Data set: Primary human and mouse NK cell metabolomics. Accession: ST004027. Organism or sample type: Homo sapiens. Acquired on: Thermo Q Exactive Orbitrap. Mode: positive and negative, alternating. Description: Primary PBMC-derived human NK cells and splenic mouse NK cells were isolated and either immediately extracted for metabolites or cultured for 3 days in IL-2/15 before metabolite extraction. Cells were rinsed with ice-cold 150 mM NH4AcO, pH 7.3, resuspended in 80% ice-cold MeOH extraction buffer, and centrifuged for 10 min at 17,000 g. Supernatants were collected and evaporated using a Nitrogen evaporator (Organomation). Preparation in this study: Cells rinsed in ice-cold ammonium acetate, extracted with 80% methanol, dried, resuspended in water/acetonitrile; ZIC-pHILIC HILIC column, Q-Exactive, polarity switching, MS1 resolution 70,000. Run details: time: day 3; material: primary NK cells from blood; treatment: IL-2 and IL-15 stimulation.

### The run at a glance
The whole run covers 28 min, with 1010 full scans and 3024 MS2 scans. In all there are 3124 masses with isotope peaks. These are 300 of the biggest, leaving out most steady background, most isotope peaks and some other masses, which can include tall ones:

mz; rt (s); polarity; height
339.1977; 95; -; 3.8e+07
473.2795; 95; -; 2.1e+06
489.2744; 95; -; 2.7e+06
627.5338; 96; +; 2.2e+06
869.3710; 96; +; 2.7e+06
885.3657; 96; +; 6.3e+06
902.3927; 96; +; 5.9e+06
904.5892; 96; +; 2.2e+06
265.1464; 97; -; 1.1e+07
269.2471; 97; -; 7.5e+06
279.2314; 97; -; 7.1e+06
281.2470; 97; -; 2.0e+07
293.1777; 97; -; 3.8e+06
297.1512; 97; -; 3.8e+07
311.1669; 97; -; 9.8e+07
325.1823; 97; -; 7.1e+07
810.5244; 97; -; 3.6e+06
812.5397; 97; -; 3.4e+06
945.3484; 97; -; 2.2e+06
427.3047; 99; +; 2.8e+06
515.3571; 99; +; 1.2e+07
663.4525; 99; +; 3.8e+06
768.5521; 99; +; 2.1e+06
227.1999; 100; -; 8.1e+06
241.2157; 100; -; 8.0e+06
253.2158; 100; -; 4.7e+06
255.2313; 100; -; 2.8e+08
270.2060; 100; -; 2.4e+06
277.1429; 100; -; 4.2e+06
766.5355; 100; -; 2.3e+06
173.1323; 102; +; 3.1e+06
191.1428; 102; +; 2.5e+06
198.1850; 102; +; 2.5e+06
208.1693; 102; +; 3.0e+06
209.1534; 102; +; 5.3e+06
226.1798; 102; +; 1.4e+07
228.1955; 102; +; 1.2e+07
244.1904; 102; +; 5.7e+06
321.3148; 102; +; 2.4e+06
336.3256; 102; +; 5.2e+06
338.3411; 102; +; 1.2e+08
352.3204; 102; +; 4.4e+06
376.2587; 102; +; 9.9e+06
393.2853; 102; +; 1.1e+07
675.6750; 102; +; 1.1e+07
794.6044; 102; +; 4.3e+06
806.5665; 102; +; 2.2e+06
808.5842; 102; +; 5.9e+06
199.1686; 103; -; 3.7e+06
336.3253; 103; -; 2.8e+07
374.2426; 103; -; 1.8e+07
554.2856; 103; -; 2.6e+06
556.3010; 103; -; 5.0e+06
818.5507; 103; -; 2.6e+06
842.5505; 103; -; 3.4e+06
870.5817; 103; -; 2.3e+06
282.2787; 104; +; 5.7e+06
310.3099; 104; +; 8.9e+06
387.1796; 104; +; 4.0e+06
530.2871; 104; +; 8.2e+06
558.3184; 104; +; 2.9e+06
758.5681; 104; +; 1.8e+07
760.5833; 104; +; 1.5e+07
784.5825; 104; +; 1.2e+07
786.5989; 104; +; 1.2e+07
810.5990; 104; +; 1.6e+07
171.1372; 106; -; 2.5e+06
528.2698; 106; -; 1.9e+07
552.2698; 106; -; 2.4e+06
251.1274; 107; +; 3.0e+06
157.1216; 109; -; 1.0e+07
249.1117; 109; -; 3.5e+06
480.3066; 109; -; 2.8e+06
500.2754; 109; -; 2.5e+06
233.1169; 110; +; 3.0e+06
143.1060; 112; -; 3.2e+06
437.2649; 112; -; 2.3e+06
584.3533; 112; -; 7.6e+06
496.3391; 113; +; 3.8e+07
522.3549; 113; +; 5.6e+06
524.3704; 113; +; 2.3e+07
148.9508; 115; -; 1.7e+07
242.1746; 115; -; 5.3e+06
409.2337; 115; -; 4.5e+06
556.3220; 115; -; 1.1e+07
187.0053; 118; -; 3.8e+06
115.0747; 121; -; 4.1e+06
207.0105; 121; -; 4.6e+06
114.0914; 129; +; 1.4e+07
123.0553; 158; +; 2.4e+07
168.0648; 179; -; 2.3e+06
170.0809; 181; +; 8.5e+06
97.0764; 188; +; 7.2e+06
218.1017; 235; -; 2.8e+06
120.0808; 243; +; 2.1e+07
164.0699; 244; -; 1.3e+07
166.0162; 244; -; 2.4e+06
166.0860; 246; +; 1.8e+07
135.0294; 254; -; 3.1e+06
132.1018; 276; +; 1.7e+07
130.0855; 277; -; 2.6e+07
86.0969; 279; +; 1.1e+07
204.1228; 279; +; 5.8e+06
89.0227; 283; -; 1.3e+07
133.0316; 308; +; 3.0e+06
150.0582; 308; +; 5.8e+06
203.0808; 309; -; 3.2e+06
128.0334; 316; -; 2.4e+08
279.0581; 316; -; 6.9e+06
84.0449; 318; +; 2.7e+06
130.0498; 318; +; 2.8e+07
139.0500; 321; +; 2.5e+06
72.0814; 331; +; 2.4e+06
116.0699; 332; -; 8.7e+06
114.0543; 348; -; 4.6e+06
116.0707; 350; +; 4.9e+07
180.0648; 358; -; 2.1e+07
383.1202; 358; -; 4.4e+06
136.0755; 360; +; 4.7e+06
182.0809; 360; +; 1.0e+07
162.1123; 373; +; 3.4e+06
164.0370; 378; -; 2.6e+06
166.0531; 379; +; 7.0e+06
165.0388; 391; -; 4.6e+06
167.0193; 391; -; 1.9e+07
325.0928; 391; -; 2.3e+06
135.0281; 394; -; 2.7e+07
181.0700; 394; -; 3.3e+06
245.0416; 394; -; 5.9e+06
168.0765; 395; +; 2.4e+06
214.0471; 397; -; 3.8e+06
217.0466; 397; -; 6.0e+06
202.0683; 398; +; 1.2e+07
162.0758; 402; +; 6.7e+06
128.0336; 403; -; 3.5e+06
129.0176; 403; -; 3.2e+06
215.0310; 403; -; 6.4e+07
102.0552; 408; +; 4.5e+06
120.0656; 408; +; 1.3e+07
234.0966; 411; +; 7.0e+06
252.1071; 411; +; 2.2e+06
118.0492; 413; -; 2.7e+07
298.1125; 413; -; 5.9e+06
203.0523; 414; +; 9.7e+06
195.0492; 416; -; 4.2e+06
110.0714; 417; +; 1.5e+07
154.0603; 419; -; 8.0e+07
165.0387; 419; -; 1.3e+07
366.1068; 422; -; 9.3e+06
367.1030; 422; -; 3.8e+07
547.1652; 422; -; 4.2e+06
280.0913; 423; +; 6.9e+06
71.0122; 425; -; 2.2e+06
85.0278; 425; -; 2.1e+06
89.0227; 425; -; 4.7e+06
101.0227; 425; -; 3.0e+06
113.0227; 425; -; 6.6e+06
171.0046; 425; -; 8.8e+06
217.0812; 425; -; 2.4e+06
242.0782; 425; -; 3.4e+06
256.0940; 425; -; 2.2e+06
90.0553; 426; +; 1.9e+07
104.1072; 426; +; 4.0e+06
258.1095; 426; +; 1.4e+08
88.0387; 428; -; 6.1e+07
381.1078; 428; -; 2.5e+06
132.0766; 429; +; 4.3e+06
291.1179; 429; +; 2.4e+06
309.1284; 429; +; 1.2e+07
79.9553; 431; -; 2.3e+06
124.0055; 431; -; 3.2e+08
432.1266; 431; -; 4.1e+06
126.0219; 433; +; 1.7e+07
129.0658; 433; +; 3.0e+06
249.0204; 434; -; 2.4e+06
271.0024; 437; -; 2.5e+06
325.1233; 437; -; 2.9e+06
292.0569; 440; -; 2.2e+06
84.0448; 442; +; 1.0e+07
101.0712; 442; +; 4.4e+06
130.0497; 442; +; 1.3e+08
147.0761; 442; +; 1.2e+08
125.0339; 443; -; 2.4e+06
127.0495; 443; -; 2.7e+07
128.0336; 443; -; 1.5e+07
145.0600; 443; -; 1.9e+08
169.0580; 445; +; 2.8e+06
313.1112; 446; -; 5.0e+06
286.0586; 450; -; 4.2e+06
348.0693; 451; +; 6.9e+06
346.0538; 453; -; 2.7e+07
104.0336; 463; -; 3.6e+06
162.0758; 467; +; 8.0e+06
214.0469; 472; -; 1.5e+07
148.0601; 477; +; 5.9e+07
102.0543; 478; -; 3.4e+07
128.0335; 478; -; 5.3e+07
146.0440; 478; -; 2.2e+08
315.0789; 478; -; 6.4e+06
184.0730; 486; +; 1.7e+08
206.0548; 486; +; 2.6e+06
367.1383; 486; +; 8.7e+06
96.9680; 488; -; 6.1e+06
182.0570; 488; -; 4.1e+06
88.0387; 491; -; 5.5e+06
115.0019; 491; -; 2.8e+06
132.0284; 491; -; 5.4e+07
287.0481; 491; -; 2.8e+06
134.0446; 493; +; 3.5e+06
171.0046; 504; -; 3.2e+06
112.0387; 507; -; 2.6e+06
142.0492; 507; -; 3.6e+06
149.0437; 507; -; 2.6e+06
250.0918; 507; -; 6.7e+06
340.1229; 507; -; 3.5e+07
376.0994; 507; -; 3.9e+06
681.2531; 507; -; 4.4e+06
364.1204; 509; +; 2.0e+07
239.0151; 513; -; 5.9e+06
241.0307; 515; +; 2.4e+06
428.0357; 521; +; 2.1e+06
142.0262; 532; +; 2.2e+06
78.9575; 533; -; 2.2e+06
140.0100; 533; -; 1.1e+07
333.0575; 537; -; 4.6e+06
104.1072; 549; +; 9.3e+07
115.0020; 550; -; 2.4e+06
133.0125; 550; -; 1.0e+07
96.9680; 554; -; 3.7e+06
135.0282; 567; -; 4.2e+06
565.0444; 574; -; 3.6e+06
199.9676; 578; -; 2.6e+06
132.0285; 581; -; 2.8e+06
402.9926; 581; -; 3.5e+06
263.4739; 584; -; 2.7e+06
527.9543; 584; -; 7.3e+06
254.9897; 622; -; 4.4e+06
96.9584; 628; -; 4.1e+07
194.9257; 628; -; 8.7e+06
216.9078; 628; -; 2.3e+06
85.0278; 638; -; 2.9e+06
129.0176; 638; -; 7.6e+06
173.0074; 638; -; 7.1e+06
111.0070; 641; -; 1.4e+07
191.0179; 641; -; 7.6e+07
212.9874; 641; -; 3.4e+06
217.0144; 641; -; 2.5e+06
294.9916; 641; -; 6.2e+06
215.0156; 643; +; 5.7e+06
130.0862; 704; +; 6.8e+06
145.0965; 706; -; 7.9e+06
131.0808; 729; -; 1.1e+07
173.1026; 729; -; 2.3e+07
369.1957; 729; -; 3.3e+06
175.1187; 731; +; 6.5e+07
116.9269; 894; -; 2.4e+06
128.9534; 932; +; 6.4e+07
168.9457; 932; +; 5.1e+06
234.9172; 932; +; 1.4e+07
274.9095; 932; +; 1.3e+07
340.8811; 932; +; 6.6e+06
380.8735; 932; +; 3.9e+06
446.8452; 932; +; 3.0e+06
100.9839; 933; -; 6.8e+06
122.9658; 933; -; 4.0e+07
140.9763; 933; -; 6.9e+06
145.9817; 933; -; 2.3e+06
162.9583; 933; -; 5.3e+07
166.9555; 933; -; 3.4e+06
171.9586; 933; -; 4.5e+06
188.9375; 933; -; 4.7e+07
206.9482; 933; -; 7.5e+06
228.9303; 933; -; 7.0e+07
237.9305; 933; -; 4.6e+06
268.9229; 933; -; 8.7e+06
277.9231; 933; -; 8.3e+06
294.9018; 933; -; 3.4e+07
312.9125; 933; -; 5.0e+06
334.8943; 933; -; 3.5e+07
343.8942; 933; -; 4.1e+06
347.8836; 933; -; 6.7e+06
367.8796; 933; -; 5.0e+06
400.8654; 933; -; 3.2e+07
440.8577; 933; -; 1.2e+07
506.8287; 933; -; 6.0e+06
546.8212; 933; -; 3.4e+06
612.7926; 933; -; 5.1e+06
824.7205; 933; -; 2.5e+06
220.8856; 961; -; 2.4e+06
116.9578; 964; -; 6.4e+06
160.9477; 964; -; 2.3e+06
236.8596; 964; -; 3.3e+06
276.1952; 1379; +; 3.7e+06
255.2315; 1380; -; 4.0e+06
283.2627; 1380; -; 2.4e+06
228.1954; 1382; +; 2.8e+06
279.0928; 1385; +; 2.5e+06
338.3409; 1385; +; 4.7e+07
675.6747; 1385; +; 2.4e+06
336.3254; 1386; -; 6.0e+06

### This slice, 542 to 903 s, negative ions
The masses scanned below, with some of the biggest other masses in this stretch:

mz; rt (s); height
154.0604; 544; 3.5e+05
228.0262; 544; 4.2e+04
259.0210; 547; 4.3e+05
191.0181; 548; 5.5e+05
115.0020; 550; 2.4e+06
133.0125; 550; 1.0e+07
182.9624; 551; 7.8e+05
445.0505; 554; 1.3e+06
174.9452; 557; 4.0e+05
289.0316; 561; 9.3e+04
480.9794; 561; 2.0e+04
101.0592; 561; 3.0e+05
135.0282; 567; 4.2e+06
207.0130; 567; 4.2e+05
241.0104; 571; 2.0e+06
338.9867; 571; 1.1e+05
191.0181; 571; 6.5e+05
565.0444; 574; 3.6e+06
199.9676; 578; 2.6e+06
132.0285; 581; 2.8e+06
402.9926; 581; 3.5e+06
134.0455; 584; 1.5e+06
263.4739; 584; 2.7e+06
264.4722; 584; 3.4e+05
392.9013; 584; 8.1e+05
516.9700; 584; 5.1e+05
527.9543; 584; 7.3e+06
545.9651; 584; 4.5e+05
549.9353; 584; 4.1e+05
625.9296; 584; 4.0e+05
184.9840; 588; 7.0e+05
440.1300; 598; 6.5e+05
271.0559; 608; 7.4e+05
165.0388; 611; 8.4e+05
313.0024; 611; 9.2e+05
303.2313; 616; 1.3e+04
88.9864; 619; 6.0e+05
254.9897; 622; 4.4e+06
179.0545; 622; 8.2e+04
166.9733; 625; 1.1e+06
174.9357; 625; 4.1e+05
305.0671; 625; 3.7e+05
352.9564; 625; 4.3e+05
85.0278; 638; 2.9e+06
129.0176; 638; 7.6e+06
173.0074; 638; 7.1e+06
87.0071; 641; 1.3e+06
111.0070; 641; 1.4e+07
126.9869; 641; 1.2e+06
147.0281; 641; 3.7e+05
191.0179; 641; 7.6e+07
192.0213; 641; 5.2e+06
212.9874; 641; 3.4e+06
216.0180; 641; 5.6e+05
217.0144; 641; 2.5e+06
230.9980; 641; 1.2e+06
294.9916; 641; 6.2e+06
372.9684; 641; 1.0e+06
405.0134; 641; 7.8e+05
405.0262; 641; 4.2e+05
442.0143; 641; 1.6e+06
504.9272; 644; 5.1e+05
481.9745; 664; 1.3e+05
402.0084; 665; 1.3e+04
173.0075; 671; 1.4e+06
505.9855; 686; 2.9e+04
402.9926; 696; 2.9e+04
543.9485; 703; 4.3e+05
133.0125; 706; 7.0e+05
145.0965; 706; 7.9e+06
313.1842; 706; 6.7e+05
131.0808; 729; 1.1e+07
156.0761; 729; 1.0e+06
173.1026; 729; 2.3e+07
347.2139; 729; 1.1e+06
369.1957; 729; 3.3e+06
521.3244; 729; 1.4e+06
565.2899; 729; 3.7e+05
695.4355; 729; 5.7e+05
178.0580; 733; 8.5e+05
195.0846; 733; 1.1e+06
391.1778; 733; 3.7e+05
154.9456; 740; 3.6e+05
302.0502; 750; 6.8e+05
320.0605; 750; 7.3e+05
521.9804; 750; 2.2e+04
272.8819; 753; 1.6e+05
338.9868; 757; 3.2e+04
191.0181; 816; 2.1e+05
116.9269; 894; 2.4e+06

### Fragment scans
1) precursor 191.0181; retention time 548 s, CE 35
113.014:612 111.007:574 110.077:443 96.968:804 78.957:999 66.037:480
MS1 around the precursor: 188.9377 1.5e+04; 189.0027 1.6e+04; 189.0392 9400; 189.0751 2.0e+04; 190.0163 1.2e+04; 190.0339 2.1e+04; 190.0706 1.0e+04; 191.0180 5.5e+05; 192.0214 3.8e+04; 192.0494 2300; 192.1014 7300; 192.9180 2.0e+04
Ion formula C6H7O7-; adduct and structure open. This scan alone may not settle the call. Some main peaks are unassigned, so the spectrum may be mixed.

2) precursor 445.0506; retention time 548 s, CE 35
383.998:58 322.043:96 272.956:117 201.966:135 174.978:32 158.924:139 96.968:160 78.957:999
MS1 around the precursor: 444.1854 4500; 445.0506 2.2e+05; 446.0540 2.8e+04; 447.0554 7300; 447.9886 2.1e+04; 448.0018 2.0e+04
Likely Cdp-ethanolamine, NCCOP(=O)(O)OP(=O)(O)OCC1OC(n2ccc(N)nc2=O)C(O)C1O (C11H20N4O11P2, [M-H]-). Some main peaks are unassigned, so the spectrum may be mixed.

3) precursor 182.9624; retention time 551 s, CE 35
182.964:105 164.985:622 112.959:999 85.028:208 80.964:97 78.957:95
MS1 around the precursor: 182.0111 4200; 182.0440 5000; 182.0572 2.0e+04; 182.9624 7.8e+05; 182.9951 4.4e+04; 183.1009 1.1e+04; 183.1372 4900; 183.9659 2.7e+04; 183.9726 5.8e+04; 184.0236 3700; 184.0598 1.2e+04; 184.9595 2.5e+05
Likely inorganic or metal-containing ion.

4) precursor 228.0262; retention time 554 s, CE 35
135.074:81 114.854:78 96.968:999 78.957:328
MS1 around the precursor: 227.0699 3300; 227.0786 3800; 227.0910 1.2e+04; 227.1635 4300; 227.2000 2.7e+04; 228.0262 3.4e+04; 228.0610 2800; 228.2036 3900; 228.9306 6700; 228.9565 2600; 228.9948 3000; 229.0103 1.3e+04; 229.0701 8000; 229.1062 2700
Ion formula probably C5H11NO7P-. Some main peaks are unassigned, so the spectrum may be mixed.

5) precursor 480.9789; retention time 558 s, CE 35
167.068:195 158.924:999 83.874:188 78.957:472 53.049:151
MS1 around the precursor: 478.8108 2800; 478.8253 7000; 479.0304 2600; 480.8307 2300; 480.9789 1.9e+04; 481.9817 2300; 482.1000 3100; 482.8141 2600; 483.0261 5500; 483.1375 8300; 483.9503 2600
Ion formula probably C10H16N2O14P3-. Some main peaks are unassigned, so the spectrum may be mixed.

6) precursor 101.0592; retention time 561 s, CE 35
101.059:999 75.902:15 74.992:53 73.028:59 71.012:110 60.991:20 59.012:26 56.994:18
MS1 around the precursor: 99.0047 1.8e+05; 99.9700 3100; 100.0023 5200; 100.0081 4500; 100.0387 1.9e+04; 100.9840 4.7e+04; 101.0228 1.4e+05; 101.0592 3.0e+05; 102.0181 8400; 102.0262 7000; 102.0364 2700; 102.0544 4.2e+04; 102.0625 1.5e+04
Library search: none. No formula scored well. Losses from the precursor: C2H4 to 73.028, C3H6 to 59.012.

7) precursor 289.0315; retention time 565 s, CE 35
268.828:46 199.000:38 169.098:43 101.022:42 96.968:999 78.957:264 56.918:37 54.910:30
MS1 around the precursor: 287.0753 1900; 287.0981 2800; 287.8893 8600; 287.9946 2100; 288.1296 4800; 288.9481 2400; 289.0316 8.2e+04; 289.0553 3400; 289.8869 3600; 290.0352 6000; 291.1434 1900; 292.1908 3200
Ion formula probably C7H14O10P-. The call may need more than this one scan. Some main peaks are unassigned, so the spectrum may be mixed.

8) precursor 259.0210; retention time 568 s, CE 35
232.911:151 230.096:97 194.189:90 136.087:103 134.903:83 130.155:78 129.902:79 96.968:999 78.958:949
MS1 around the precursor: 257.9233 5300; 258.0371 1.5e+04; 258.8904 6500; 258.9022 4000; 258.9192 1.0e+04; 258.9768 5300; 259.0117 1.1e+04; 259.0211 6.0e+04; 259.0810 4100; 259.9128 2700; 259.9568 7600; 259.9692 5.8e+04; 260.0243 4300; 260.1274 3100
Likely formula C6H13O9P ([M-H]-, ion C6H12O9P-). Some main peaks are unassigned, so the spectrum may be mixed.

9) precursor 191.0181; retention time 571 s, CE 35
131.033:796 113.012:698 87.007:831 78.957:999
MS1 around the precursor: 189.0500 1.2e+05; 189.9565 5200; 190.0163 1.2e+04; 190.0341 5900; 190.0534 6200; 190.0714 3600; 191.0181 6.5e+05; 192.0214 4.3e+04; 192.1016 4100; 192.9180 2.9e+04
Ion formula C6H7O7-; adduct and structure open. This scan alone may not settle the call. Some main peaks are unassigned, so the spectrum may be mixed.

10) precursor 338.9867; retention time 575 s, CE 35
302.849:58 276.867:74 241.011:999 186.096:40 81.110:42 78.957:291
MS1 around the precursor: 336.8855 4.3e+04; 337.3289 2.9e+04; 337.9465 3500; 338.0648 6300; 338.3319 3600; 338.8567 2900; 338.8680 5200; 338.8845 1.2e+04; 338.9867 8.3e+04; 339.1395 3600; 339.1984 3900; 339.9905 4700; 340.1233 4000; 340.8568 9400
Ion formula C6H13O12P2-; adduct and structure open.

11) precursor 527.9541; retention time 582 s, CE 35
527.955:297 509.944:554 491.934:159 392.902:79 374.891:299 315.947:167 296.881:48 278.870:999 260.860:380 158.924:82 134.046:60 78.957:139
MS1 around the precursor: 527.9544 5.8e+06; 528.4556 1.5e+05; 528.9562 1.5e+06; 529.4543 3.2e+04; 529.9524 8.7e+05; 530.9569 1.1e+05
Likely inorganic or metal-containing ion.

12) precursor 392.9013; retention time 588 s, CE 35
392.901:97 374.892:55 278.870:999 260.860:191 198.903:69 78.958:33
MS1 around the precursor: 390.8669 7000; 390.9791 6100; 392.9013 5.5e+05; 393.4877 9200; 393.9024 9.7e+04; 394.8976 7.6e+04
Likely inorganic or metal-containing ion.

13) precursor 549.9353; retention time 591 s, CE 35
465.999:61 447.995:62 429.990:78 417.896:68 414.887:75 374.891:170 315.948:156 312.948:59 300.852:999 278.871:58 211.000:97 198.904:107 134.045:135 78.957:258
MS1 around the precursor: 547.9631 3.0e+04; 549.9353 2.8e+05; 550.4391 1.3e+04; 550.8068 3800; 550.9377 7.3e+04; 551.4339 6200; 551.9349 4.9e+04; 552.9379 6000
Likely inorganic or metal-containing ion.

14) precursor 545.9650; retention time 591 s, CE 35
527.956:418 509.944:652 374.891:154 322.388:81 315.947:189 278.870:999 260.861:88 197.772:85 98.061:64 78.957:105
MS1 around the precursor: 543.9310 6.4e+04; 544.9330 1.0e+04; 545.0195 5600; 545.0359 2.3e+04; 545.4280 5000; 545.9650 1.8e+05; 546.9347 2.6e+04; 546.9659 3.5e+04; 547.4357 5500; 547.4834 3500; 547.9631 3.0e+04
Likely inorganic or metal-containing ion.

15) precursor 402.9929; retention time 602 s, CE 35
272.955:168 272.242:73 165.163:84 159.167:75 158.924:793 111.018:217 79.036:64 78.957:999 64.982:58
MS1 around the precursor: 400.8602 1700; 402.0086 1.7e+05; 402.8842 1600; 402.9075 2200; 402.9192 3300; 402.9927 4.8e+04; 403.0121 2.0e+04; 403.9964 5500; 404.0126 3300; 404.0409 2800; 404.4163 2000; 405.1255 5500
Likely Uridine 5'-diphosphate, O=c1ccn(C2OC(COP(=O)(O)OP(=O)(O)O)C(O)C2O)c(=O)[nH]1 (C9H14N2O12P2, [M-H]-). Some main peaks are unassigned, so the spectrum may be mixed.

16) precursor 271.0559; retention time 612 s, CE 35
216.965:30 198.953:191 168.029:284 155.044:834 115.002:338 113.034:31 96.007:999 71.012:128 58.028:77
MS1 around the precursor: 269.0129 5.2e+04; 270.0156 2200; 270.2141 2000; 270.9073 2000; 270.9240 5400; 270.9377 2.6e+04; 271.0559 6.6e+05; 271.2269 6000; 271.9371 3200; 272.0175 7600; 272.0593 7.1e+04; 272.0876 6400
Ion formula C10H11N2O7-; adduct and structure open.

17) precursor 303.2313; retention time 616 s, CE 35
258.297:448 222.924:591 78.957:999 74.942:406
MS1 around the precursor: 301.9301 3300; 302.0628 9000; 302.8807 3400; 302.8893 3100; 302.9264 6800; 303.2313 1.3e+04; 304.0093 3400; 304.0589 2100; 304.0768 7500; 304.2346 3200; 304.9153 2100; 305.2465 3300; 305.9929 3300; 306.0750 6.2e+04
Ion formula probably C20H31O2-. Some main peaks are unassigned, so the spectrum may be mixed. The spectrum may be mixed.

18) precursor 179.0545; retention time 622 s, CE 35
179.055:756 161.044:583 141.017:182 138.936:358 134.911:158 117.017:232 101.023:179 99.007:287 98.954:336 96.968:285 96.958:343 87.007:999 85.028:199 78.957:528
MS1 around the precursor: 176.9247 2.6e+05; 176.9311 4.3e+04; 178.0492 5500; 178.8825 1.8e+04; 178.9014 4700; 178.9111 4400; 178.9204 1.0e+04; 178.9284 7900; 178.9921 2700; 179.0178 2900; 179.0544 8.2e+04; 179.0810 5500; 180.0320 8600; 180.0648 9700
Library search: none. No formula scored well. Losses from the precursor: H2O to 161.044.

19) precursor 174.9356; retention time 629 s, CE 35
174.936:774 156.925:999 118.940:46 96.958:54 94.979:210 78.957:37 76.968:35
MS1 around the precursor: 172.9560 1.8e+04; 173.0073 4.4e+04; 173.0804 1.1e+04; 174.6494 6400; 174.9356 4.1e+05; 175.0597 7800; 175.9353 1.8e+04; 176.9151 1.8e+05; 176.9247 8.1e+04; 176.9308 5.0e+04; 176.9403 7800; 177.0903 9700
Likely inorganic or metal-containing ion.

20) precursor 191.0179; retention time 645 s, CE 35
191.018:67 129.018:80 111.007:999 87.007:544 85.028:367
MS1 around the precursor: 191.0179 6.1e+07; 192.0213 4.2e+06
Ion formula probably C6H7O7-. The call may need more than this one scan. Some main peaks are unassigned, so the spectrum may be mixed.

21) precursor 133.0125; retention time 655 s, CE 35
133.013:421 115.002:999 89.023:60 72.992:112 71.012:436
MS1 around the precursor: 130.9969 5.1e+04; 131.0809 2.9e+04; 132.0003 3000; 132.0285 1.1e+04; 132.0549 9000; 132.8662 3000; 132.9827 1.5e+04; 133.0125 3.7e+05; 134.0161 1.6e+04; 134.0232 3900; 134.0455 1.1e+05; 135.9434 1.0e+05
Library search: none. No formula scored well. Losses from the precursor: H2O to 115.002, C2H4O2 to 72.992.

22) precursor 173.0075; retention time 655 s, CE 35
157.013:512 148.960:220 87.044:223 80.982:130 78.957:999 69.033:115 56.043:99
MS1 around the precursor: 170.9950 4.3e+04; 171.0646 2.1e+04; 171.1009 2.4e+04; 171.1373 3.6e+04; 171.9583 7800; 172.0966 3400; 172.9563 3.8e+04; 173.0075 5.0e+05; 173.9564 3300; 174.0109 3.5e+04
Appears at about the same time as scan 20, and the two masses fit one molecule, C6H8O7, as [M-H]- there and [M-H-H2O]- here. So this ion is probably C6H5O6-.

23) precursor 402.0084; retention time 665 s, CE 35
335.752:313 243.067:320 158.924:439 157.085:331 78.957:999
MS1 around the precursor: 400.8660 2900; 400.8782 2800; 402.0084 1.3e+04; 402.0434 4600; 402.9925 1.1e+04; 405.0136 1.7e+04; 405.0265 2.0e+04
Ion formula probably C9H14N3O11P2-. Some main peaks are unassigned, so the spectrum may be mixed.

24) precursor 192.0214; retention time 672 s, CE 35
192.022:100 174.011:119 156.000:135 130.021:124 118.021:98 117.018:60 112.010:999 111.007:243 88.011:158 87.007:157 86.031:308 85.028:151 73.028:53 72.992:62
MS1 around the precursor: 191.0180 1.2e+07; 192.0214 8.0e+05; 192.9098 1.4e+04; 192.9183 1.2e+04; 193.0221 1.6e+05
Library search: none. No formula scored well. Losses from the precursor: H2O to 174.011, 2 H2O to 156.000.

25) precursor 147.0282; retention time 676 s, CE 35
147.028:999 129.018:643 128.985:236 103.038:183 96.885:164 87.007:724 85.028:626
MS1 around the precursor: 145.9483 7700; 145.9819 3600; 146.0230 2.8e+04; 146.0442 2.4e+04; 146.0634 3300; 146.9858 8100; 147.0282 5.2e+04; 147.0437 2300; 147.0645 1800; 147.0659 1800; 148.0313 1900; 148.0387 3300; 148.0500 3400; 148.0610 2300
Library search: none. No formula scored well. Losses from the precursor: H2O to 129.018, CO2 to 103.038, C2H4O2 to 87.007.

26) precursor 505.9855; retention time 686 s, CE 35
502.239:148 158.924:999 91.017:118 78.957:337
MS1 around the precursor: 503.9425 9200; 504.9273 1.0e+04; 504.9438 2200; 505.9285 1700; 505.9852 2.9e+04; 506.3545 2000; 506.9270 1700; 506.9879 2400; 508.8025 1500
Ion formula probably C10H15N5O13P3-. Some main peaks are unassigned, so the spectrum may be mixed.

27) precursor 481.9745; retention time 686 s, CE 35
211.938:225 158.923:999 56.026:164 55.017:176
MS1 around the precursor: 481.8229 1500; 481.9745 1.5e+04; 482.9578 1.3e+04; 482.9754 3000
Ion formula probably C9H15N3O14P3-. Some main peaks are unassigned, so the spectrum may be mixed.

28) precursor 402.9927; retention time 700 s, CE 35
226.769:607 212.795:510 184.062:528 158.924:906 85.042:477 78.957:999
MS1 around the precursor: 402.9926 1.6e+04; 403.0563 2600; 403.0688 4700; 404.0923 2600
Ion formula probably C9H13N2O12P2-. Some main peaks are unassigned, so the spectrum may be mixed.

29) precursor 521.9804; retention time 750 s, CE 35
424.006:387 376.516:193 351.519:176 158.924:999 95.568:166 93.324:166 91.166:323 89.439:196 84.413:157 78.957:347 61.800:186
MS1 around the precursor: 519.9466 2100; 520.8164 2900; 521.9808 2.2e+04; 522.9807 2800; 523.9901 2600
Ion formula C10H15N5O14P3-; adduct and structure open. Some main peaks are unassigned, so the spectrum may be mixed.

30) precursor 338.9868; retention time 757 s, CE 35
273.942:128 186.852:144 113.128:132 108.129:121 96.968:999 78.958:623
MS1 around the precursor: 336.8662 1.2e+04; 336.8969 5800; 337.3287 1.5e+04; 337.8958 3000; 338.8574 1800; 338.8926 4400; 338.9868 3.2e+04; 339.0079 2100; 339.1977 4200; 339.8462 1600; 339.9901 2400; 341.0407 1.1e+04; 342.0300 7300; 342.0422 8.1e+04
Likely formula C6H14O12P2 ([M-H]-, ion C6H13O12P2-). Some main peaks are unassigned, so the spectrum may be mixed.

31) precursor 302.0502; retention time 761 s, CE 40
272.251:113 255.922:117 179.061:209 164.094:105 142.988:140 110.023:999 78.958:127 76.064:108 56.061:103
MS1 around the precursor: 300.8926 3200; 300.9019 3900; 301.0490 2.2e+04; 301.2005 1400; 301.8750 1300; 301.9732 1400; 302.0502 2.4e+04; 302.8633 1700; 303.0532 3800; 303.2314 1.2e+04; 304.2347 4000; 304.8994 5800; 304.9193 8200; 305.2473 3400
Ion formula C11H12NO9-; adduct and structure open. This scan alone may not settle the call. Some main peaks are unassigned, so the spectrum may be mixed.

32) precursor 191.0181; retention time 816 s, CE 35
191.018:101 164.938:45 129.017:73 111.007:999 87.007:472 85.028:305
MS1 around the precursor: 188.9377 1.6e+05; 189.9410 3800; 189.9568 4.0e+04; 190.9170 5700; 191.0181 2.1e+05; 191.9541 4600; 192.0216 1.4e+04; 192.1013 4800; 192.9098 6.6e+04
Ion formula probably C6H7O7-. The call may need more than this one scan. Some main peaks are unassigned, so the spectrum may be mixed.

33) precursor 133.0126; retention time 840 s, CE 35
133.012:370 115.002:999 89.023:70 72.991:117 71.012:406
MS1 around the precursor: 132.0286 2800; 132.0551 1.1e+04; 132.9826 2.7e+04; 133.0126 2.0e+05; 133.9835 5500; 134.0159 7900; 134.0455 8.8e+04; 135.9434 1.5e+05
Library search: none. No formula scored well. Losses from the precursor: H2O to 115.002, C2H4O2 to 72.991.

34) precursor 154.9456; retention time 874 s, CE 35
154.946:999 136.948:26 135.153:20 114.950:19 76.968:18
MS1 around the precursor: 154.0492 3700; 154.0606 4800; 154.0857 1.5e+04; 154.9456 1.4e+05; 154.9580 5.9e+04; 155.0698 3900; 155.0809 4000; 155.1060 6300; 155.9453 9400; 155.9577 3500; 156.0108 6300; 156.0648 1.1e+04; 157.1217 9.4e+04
Likely inorganic or metal-containing ion.

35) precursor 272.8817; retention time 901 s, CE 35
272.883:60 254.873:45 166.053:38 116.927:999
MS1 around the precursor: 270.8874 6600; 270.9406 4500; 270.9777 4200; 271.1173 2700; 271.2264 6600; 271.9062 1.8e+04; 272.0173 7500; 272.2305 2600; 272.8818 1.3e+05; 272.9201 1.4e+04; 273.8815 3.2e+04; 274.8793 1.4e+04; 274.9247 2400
Likely inorganic or metal-containing ion.

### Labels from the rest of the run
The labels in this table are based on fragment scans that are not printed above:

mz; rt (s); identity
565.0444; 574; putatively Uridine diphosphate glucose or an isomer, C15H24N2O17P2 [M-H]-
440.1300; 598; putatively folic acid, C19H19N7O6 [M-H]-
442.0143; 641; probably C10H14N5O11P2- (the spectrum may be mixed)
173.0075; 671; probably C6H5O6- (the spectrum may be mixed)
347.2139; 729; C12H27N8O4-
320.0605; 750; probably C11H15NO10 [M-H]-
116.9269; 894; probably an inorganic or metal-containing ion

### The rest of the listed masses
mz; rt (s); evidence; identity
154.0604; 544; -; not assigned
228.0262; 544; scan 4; tentatively C5H11NO7P- (the spectrum may be mixed)
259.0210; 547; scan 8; probably C6H13O9P [M-H]- (the spectrum may be mixed)
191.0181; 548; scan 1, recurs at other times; probably C6H7O7- (the spectrum may be mixed) (perhaps background, or a peak's tail)
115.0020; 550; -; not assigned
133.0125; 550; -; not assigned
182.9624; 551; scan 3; probably an inorganic or metal-containing ion
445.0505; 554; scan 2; likely Cdp-ethanolamine, C11H20N4O11P2 [M-H]- (the spectrum may be mixed)
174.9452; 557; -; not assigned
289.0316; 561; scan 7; tentatively C7H14O10P- (the spectrum may be mixed)
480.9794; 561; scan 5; tentatively C10H16N2O14P3- (the spectrum may be mixed)
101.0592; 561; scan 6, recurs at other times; not assigned (perhaps background, or a peak's tail)
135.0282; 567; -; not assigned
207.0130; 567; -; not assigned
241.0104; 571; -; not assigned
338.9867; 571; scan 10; probably C6H13O12P2-
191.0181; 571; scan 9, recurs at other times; probably C6H7O7- (the spectrum may be mixed) (perhaps background, or a peak's tail)
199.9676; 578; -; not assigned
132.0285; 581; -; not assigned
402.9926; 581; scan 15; likely Uridine 5'-diphosphate, C9H14N2O12P2 [M-H]- (the spectrum may be mixed)
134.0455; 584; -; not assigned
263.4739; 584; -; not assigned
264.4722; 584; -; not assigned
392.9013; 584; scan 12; probably an inorganic or metal-containing ion
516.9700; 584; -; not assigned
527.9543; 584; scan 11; probably an inorganic or metal-containing ion
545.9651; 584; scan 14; probably an inorganic or metal-containing ion
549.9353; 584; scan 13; probably an inorganic or metal-containing ion
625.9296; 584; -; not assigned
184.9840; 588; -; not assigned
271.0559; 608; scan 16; probably C10H11N2O7-
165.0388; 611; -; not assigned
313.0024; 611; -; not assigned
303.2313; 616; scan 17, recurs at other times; tentatively C20H31O2- (the spectrum may be mixed) (perhaps background, or a peak's tail)
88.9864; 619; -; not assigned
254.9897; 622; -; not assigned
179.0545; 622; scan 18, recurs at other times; not assigned (perhaps background, or a peak's tail)
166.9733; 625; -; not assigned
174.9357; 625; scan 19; probably an inorganic or metal-containing ion
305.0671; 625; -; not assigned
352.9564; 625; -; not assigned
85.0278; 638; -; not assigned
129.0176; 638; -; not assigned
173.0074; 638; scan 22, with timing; probably [M-H-H2O]- of the molecule that gives 191.0179 (tentatively C6H8O7)
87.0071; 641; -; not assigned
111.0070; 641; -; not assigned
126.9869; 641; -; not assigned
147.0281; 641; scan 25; not assigned
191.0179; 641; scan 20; tentatively C6H7O7- (the spectrum may be mixed), which with 173.0074 and 405.0262 fits [M-H]- of C6H8O7
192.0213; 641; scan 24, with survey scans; probably an isotope peak of 191.0179
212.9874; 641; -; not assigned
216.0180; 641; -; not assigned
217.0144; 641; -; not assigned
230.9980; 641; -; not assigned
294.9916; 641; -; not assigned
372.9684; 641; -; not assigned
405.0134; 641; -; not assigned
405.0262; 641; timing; probably [2M+Na-2H]- of the molecule that gives 191.0179 (tentatively C6H8O7)
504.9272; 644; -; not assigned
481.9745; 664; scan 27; tentatively C9H15N3O14P3- (the spectrum may be mixed)
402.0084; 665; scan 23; tentatively C9H14N3O11P2- (the spectrum may be mixed)
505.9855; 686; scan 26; tentatively C10H15N5O13P3- (the spectrum may be mixed)
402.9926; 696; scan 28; tentatively C9H13N2O12P2- (the spectrum may be mixed)
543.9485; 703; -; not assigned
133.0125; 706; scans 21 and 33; not assigned
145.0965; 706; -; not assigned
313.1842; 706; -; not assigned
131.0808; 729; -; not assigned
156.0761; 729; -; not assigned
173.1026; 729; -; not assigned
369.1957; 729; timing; probably [M+Na-2H]- of the molecule that gives 347.2139 (C12H28N8O4)
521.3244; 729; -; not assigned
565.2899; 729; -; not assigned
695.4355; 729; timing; probably [2M-H]- of the molecule that gives 347.2139 (C12H28N8O4)
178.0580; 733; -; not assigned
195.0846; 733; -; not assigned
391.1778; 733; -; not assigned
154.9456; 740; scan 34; probably an inorganic or metal-containing ion
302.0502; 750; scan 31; probably C11H12NO9- (the spectrum may be mixed)
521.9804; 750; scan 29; probably C10H15N5O14P3- (the spectrum may be mixed)
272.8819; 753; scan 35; probably an inorganic or metal-containing ion
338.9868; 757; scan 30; probably C6H14O12P2 [M-H]- (the spectrum may be mixed)
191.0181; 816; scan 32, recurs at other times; tentatively C6H7O7- (the spectrum may be mixed) (perhaps background, or a peak's tail)

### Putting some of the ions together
- At 641 s, 3 masses probably come from one molecule, C6H8O7: 191.0179 [M-H]-, 173.0074 [M-H-H2O]- and 405.0262 [2M+Na-2H]-.
- At 729 s, 3 masses probably come from one molecule, C12H28N8O4: 347.2139 [M-H]-, 369.1957 [M+Na-2H]- and 695.4355 [2M-H]-.